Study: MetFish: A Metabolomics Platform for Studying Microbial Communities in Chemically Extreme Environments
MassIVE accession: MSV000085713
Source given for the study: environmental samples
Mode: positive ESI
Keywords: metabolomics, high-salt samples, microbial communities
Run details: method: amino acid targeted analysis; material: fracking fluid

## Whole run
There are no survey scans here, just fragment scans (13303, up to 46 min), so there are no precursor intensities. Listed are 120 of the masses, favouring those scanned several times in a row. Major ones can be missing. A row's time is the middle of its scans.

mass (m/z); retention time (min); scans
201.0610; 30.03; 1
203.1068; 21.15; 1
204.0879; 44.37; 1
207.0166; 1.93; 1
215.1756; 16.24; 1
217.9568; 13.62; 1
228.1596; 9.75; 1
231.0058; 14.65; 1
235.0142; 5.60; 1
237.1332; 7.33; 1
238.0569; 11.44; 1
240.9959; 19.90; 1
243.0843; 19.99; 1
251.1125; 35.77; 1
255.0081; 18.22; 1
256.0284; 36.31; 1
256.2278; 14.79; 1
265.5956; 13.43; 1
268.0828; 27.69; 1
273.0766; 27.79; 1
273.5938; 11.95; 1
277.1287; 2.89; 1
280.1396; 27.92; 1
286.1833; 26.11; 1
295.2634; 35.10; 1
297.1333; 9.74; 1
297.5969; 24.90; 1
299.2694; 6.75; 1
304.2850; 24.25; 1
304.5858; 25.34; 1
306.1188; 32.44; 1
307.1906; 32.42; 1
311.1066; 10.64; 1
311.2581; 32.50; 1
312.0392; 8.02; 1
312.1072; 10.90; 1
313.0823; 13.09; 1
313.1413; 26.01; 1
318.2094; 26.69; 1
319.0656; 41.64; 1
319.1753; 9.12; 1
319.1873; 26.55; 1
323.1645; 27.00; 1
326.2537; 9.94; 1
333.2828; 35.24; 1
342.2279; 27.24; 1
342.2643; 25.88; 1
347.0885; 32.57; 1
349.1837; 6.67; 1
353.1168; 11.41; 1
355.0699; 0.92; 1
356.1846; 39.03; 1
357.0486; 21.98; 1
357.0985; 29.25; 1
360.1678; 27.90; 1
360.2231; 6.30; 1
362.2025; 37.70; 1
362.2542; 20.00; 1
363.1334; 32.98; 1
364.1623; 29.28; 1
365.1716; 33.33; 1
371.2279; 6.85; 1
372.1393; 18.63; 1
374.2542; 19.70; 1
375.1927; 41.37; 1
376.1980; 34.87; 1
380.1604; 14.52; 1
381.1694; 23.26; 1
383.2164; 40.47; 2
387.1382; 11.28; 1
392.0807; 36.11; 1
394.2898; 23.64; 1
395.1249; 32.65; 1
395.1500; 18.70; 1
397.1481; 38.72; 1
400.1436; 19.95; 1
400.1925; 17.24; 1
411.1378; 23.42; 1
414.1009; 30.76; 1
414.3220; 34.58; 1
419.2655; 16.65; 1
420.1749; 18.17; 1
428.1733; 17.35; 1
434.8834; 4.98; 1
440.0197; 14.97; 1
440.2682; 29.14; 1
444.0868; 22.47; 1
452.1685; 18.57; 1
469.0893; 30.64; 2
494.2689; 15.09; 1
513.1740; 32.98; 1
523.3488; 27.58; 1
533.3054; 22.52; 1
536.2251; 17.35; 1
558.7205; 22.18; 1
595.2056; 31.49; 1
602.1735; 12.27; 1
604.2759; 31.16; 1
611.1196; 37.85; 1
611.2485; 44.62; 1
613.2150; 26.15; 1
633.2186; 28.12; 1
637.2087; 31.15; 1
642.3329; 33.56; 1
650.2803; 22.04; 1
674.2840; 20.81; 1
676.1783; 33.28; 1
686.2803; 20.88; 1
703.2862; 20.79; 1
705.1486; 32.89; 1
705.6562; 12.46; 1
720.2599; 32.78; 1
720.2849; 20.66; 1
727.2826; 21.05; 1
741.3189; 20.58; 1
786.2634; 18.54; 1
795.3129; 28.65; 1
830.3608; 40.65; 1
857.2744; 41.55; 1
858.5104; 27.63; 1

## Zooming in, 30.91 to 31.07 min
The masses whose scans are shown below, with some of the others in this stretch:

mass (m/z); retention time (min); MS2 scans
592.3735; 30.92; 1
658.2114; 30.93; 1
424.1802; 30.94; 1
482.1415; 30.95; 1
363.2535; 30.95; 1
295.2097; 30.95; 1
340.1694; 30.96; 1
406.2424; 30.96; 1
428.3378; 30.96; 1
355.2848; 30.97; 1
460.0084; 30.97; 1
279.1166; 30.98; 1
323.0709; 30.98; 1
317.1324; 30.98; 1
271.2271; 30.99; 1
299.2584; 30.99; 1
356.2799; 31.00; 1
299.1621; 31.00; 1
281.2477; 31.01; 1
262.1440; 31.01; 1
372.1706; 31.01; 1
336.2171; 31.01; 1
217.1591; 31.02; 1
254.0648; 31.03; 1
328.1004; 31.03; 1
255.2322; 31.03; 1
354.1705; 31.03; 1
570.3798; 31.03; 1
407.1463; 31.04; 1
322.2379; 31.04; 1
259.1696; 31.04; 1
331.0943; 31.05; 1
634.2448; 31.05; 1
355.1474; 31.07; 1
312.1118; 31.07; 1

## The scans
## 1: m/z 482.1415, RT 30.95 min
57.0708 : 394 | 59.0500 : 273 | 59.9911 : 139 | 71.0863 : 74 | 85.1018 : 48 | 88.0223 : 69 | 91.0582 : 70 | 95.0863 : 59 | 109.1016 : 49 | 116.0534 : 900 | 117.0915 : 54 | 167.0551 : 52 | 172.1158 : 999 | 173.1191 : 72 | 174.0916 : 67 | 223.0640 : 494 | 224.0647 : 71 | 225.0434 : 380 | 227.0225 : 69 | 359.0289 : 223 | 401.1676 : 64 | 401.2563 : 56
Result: Low-mass fragments fit 117.0915 C6H13O2+, 95.0863 C7H11+, 71.0863 C5H11+, 59.0500 C3H7O+, 57.0708 C4H9+. No confident formula. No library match.

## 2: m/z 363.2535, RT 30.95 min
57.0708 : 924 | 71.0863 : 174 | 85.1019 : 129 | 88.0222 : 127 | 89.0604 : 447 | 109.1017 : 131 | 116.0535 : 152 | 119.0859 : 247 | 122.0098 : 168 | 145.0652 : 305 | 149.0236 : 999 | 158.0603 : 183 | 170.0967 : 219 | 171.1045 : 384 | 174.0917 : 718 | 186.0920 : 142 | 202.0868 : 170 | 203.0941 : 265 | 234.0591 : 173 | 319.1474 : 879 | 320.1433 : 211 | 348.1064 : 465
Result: Likely formula C22H34O4 ([M+H]+, ion C22H35O4+).

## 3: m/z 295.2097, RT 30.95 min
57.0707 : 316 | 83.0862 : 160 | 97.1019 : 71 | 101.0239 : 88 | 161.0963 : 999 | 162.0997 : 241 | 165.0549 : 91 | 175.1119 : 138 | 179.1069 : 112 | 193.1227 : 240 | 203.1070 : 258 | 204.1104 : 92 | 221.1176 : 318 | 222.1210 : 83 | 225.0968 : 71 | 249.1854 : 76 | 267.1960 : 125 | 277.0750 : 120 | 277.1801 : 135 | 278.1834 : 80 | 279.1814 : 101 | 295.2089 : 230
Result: Likely formula C17H24O3 ([M+NH4]+, ion C17H28NO3+). The selected precursor is its M+1 isotope peak. Estimated probability 0.78.

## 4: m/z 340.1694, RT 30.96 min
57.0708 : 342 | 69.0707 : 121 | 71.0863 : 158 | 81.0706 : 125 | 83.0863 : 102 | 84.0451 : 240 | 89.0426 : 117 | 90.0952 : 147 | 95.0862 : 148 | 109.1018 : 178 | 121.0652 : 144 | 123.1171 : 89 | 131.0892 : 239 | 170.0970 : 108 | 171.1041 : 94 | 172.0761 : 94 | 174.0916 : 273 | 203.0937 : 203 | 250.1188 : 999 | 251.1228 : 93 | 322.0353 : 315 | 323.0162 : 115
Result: Ion formula probably C16H26N3O3S+. Estimated probability 0.59.
Peaks: 250.1188 C12H16N3O3+ (C4H10S lost); 172.0761 C11H10NO+; 131.0892 C7H15S+; 123.1171 C9H15+; 121.0652 C8H9O+; 109.1018 C8H13+; 95.0862 C7H11+; 89.0426 C4H9S+; 84.0451 C4H6NO+; 83.0863 C6H11+; 81.0706 C6H9+; 71.0863 C5H11+; 69.0707 C5H9+; 57.0708 C4H9+

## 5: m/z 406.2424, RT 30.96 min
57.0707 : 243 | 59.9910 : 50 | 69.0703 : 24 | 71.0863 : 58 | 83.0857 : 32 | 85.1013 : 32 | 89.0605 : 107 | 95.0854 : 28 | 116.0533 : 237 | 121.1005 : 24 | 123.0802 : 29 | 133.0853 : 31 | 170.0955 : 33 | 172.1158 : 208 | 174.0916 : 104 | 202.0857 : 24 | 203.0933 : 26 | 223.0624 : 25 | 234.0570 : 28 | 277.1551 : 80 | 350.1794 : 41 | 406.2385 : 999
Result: Low-mass fragments fit 95.0854 C7H11+, 89.0605 C4H9O2+, 85.1013 C6H13+, 83.0857 C6H11+, 71.0863 C5H11+, 69.0703 C5H9+, 57.0707 C4H9+. Possible markers: 89.0605 (polyethylene glycol unit). No confident formula. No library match.

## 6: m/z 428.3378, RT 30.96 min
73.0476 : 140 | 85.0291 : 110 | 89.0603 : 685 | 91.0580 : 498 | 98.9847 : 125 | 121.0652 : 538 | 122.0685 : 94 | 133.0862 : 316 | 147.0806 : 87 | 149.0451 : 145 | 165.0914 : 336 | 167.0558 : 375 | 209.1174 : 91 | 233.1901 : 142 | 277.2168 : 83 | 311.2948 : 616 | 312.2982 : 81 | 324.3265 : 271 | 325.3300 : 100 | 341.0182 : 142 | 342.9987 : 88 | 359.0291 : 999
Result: Ion formula probably C24H46NO5+. Estimated probability 0.58.
Peaks: 324.3265 C21H42NO+; 311.2948 C20H39O2+; 209.1174 C12H17O3+; 165.0914 C10H13O2+; 149.0451 C5H9O5+; 147.0806 C10H11O+; 121.0652 C8H9O+; 85.0291 C4H5O2+

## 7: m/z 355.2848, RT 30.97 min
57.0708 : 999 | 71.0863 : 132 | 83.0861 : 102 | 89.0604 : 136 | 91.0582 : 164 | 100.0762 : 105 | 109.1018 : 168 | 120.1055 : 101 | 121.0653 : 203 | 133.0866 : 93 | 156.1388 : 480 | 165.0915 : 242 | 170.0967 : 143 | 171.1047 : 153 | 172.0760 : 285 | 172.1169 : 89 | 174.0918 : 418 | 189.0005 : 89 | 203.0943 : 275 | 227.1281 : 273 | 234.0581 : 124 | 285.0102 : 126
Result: Ion formula probably C21H39O4+.

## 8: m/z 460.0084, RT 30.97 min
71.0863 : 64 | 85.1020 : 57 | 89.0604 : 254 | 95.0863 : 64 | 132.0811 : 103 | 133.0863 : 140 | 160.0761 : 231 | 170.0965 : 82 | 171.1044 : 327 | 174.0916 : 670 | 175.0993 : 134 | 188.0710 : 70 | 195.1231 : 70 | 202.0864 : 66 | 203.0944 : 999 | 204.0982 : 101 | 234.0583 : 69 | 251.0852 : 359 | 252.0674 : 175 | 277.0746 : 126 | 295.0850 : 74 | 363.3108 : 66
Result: Low-mass fragments fit 132.0811 C9H10N+, 95.0863 C7H11+, 89.0604 C4H9O2+, 85.1020 C6H13+, 71.0863 C5H11+. Possible markers: 89.0604 (polyethylene glycol unit). No confident formula. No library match.

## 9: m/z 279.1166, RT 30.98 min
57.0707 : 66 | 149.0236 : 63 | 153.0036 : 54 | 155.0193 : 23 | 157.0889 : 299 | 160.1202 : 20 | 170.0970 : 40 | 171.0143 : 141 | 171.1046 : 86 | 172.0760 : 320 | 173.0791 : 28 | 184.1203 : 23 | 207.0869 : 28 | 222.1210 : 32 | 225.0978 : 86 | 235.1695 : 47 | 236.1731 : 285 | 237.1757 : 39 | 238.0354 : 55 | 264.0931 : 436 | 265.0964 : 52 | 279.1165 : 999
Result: Likely formula C14H18N2O2S ([M+H]+, ion C14H19N2O2S+). Estimated probability 0.94.
Peaks: 279.1165 C14H19N2O2S+ precursor; 264.0931 C13H16N2O2S+•; 172.0760 C11H10NO+; 157.0889 C11H11N+•; 57.0707 C4H9+
Structure candidates for C14H18N2O2S [M+H]+, most likely first: 5-(dimethylamino)-N,N-dimethylnaphthalene-1-sulfonamide, CN(C)c1cccc2c(S(=O)(=O)N(C)C)cccc12 0.21; 5-(dimethylamino)-N-ethylnaphthalene-1-sulfonamide, CCNS(=O)(=O)c1cccc2c(N(C)C)cccc12 0.17; none of these 0.62

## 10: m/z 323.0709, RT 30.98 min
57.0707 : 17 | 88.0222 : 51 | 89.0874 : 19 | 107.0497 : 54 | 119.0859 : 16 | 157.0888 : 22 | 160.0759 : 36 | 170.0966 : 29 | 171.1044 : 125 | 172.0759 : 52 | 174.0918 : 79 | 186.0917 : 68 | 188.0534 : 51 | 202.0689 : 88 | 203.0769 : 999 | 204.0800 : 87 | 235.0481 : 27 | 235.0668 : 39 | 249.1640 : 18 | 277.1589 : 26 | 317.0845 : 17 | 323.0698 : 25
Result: Low-mass fragments fit 107.0497 C7H7O+. Candidate ion formulas, none certain: C14H15N2O5S+ 0.23. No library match.

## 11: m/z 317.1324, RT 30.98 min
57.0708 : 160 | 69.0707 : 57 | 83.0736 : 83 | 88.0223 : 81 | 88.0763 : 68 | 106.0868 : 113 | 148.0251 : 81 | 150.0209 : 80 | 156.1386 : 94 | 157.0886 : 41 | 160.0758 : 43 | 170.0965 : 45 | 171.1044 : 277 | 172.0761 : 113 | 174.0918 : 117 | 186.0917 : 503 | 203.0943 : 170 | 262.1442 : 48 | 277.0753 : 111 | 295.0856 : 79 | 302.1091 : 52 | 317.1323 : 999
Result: Likely formula C17H20N2O2S ([M+H]+, ion C17H21N2O2S+). Estimated probability 0.71.
Peaks: 317.1323 C17H21N2O2S+ precursor; 302.1091 C16H18N2O2S+•; 203.0943 C12H13NO2+•; 186.0917 C12H12NO+; 172.0761 C11H10NO+; 160.0758 C10H10NO+; 106.0868 C4H12NO2+; 88.0763 C4H10NO+; 88.0223 C3H6NS+; 69.0707 C5H9+; 57.0708 C4H9+

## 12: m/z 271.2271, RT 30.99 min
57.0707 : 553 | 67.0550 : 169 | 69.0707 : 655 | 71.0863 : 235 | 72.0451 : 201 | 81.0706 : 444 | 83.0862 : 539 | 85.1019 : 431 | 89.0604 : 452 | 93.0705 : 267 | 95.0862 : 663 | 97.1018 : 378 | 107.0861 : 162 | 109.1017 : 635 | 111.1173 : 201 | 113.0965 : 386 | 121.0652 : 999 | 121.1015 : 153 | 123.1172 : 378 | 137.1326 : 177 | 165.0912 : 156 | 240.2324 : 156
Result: The ion is C16H31O3+. Estimated probability 0.99.
Peaks: 137.1326 C10H17+; 123.1172 C9H15+; 121.1015 C9H13+; 121.0652 C8H9O+; 113.0965 C7H13O+; 111.1173 C8H15+; 109.1017 C8H13+; 107.0861 C8H11+; 97.1018 C7H13+; 95.0862 C7H11+; 93.0705 C7H9+; 85.1019 C6H13+; 83.0862 C6H11+; 81.0706 C6H9+; 71.0863 C5H11+; 69.0707 C5H9+; 67.0550 C5H7+; 57.0707 C4H9+

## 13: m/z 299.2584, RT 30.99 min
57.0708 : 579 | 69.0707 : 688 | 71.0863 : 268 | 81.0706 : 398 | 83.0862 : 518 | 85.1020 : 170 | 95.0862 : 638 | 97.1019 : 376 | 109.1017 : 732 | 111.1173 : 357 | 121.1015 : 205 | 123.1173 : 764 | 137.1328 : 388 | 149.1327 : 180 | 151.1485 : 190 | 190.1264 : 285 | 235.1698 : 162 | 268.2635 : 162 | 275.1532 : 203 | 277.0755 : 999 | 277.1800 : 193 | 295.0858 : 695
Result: Likely formula C18H34O3 ([M+H]+, ion C18H35O3+). Estimated probability 0.93.
Peaks: 151.1485 C11H19+; 149.1327 C11H17+; 137.1328 C10H17+; 123.1173 C9H15+; 121.1015 C9H13+; 111.1173 C8H15+; 109.1017 C8H13+; 97.1019 C7H13+; 95.0862 C7H11+; 85.1020 C6H13+; 83.0862 C6H11+; 81.0706 C6H9+; 71.0863 C5H11+; 69.0707 C5H9+; 57.0708 C4H9+

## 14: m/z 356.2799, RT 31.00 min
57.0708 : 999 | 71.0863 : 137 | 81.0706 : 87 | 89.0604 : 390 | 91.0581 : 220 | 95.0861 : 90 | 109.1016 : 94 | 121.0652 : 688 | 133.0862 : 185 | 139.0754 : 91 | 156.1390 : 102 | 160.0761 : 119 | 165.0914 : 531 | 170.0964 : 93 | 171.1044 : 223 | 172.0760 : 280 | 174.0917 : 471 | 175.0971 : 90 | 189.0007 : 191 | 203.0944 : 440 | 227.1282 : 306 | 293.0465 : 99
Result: The ion is C20H38NO4+. Estimated probability 0.99.
Peaks: 227.1282 C12H19O4+; 165.0914 C10H13O2+; 160.0761 C10H10NO+; 156.1390 C9H18NO+; 139.0754 C8H11O2+; 121.0652 C8H9O+; 109.1016 C8H13+; 95.0861 C7H11+; 81.0706 C6H9+; 71.0863 C5H11+; 57.0708 C4H9+

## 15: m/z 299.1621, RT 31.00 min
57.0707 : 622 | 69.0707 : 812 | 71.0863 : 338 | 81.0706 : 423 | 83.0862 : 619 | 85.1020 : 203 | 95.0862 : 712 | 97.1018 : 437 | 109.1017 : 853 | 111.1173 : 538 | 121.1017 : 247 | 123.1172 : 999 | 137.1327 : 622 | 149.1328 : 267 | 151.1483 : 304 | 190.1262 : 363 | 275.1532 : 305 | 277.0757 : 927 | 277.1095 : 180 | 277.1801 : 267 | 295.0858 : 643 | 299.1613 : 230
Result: Ion formula probably C17H24NaO3+. Estimated probability 0.57.
Peaks: 299.1613 C17H24NaO3+ precursor; 151.1483 C11H19+; 149.1328 C11H17+; 137.1327 C10H17+; 123.1172 C9H15+; 121.1017 C9H13+; 111.1173 C8H15+; 109.1017 C8H13+; 97.1018 C7H13+; 95.0862 C7H11+; 85.1020 C6H13+; 83.0862 C6H11+; 81.0706 C6H9+; 71.0863 C5H11+; 69.0707 C5H9+; 57.0707 C4H9+

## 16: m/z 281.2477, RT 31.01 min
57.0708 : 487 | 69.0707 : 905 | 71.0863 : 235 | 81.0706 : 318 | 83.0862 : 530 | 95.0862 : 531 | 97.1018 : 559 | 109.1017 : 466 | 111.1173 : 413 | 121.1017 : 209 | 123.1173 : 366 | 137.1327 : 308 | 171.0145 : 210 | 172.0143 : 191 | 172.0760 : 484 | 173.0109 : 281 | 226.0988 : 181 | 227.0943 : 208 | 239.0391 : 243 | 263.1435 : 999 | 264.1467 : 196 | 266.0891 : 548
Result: The ion is C18H33O2+. Estimated probability 1.00.
Peaks: 137.1327 C10H17+; 123.1173 C9H15+; 121.1017 C9H13+; 111.1173 C8H15+; 109.1017 C8H13+; 97.1018 C7H13+; 95.0862 C7H11+; 83.0862 C6H11+; 81.0706 C6H9+; 71.0863 C5H11+; 69.0707 C5H9+; 57.0708 C4H9+

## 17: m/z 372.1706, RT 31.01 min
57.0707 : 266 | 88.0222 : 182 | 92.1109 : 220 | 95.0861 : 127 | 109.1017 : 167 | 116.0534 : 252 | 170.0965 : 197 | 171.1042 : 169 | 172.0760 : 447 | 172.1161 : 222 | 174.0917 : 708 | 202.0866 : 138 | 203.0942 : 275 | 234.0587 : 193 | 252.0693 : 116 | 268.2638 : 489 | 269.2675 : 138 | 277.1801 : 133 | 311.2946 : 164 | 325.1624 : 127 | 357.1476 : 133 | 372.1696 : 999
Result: Low-mass fragments fit 109.1017 C8H13+, 95.0861 C7H11+, 57.0707 C4H9+. No confident formula. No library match.

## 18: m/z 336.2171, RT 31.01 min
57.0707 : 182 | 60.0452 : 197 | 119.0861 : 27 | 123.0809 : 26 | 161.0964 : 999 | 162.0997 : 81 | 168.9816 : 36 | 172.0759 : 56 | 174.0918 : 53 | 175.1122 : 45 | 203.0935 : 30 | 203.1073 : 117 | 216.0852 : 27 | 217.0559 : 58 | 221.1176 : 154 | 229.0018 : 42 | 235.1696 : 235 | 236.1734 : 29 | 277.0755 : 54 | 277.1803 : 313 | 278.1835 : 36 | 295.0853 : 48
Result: Likely formula C19H26O4 ([M+NH4]+, ion C19H30NO4+). Estimated probability 0.83.
Peaks: 277.1803 C17H25O3+ (C2H5NO lost); 235.1696 C15H23O2+; 221.1176 C13H17O3+; 203.1073 C13H15O2+; 175.1122 C12H15O+; 172.0759 C11H10NO+; 161.0964 C11H13O+; 57.0707 C4H9+
Structure candidates for C19H26O4 [M+NH4]+, most likely first: CC(=O)Oc1cc(C(C)CCC=C(C)C)c(OC(C)=O)cc1C 0.15; CC(=O)Oc1cc(C)c(OC(C)=O)c2c1C(C)CCC2C(C)C (in silico) 0.12; CC(=O)Oc1c(C)cc2c(c1OC(C)=O)C(C)CCC2C(C)C (in silico) 0.03; none of these 0.70

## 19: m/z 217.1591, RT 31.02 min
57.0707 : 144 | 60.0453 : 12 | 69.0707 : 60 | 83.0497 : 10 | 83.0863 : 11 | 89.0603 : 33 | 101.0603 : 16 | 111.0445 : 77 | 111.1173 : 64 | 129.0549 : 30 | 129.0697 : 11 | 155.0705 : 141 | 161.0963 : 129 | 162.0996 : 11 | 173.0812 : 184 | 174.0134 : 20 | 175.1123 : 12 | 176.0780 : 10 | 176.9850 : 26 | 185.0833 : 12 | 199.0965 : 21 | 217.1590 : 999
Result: Ion formula probably C15H21O+.

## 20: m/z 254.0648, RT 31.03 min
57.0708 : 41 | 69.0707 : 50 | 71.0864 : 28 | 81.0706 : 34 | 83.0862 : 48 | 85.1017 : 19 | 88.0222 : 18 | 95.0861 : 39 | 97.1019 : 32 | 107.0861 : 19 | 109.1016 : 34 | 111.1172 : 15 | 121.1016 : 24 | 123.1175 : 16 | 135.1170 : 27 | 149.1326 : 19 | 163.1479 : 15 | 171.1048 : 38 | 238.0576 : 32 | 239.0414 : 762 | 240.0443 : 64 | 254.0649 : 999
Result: Low-mass fragments fit 95.0861 C7H11+, 69.0707 C5H9+, 57.0708 C4H9+. Candidate ion formulas, none certain: C15H12NOS+ 0.12. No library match.

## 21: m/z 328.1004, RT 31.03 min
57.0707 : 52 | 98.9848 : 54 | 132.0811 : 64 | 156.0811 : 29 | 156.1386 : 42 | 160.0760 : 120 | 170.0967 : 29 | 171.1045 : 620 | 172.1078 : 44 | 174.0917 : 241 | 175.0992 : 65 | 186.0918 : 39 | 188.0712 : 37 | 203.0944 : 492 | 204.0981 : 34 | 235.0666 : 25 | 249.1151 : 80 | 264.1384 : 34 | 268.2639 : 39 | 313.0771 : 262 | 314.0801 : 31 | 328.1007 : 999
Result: Level 4: C18H17NO3S | [M+H]+.
Peaks: 328.1007 C18H18NO3S+ precursor; 313.0771 C17H15NO3S+•; 249.1151 C17H15NO+•; 203.0944 C12H13NO2+•; 188.0712 C11H10NO2+; 186.0918 C12H12NO+; 175.0992 C11H13NO+•; 160.0760 C10H10NO+; 156.0811 C11H10N+; 132.0811 C9H10N+; 57.0707 C4H9+

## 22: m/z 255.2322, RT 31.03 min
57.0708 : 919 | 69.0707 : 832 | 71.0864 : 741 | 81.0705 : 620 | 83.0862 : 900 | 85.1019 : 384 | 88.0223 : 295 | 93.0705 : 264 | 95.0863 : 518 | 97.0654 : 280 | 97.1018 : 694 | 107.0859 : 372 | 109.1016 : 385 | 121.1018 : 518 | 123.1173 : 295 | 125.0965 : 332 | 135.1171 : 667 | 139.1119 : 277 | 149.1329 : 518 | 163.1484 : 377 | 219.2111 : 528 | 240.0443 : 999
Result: The ion is C16H31O2+. Estimated probability 1.00.
Peaks: 219.2111 C16H27+ (2 H2O lost); 139.1119 C9H15O+; 135.1171 C10H15+; 125.0965 C8H13O+; 123.1173 C9H15+; 121.1018 C9H13+; 109.1016 C8H13+; 107.0859 C8H11+; 97.1018 C7H13+; 97.0654 C6H9O+; 95.0863 C7H11+; 93.0705 C7H9+; 85.1019 C6H13+; 83.0862 C6H11+; 81.0705 C6H9+; 71.0864 C5H11+; 69.0707 C5H9+; 57.0708 C4H9+

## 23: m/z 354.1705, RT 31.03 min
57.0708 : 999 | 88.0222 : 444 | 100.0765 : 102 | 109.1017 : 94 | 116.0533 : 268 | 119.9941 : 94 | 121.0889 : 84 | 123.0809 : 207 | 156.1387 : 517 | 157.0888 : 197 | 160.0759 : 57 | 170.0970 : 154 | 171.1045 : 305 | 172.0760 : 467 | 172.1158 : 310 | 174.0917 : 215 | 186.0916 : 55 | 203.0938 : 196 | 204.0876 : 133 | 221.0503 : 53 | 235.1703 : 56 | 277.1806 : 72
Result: Low-mass fragments fit 123.0809 C8H11O+, 109.1017 C8H13+, 100.0765 C5H10NO+, 57.0708 C4H9+. No confident formula. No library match.

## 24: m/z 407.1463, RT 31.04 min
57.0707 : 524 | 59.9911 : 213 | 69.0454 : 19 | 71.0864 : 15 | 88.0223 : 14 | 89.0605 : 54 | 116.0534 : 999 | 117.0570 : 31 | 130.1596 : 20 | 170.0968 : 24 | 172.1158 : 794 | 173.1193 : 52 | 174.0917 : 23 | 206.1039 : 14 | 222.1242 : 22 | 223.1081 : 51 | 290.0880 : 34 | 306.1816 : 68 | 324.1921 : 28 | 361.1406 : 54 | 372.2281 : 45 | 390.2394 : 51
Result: Candidate ion formulas, none certain: C20H27N2O3S2+ 0.81. Top candidate: [M+H]+ of C20H26N2O3S2. Assuming C20H27N2O3S2+: fragments: 361.1406 C19H25N2OS2+, 223.1081 C11H15N2O3+, 172.1158 C9H18NS+, 116.0534 C5H10NS+, 59.9911 CH2NS+, 57.0707 C4H9+. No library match.

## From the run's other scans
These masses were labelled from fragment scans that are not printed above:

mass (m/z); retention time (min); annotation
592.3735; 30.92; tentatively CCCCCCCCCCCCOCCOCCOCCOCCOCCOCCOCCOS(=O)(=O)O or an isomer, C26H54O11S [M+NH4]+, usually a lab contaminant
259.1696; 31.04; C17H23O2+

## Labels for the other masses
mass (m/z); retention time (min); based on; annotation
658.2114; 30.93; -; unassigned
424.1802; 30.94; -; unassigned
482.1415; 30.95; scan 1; unassigned
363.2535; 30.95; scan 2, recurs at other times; probably C22H34O4 [M+H]+ (perhaps background, or a peak's tail)
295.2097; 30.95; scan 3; perhaps an isotope peak of C17H28NO3+
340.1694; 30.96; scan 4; tentatively C16H26N3O3S+
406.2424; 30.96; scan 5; unassigned
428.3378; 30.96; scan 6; tentatively C24H46NO5+
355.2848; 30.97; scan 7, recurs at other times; tentatively C21H39O4+ (perhaps background, or a peak's tail)
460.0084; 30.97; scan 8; unassigned
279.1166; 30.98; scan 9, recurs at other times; probably C14H18N2O2S [M+H]+ (perhaps background, or a peak's tail)
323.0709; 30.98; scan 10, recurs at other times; unassigned (perhaps background, or a peak's tail)
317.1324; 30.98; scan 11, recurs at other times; probably C17H20N2O2S [M+H]+ (perhaps background, or a peak's tail)
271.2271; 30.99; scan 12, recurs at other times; C16H31O3+ (perhaps background, or a peak's tail)
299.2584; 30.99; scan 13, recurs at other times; probably C18H34O3 [M+H]+ (perhaps background, or a peak's tail)
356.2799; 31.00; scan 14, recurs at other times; C20H38NO4+ (perhaps background, or a peak's tail)
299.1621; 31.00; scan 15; tentatively C17H24NaO3+
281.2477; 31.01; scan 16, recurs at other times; C18H33O2+ (perhaps background, or a peak's tail)
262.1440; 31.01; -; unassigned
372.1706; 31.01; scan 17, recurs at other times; unassigned (perhaps background, or a peak's tail)
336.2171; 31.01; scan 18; probably C19H26O4 [M+NH4]+
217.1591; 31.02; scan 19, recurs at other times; tentatively C15H21O+ (perhaps background, or a peak's tail)
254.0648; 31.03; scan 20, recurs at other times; unassigned (perhaps background, or a peak's tail)
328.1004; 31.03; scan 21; probably C18H17NO3S [M+H]+
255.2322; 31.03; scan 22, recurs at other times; C16H31O2+ (perhaps background, or a peak's tail)
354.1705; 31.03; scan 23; unassigned
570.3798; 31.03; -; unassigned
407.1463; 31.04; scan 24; unassigned
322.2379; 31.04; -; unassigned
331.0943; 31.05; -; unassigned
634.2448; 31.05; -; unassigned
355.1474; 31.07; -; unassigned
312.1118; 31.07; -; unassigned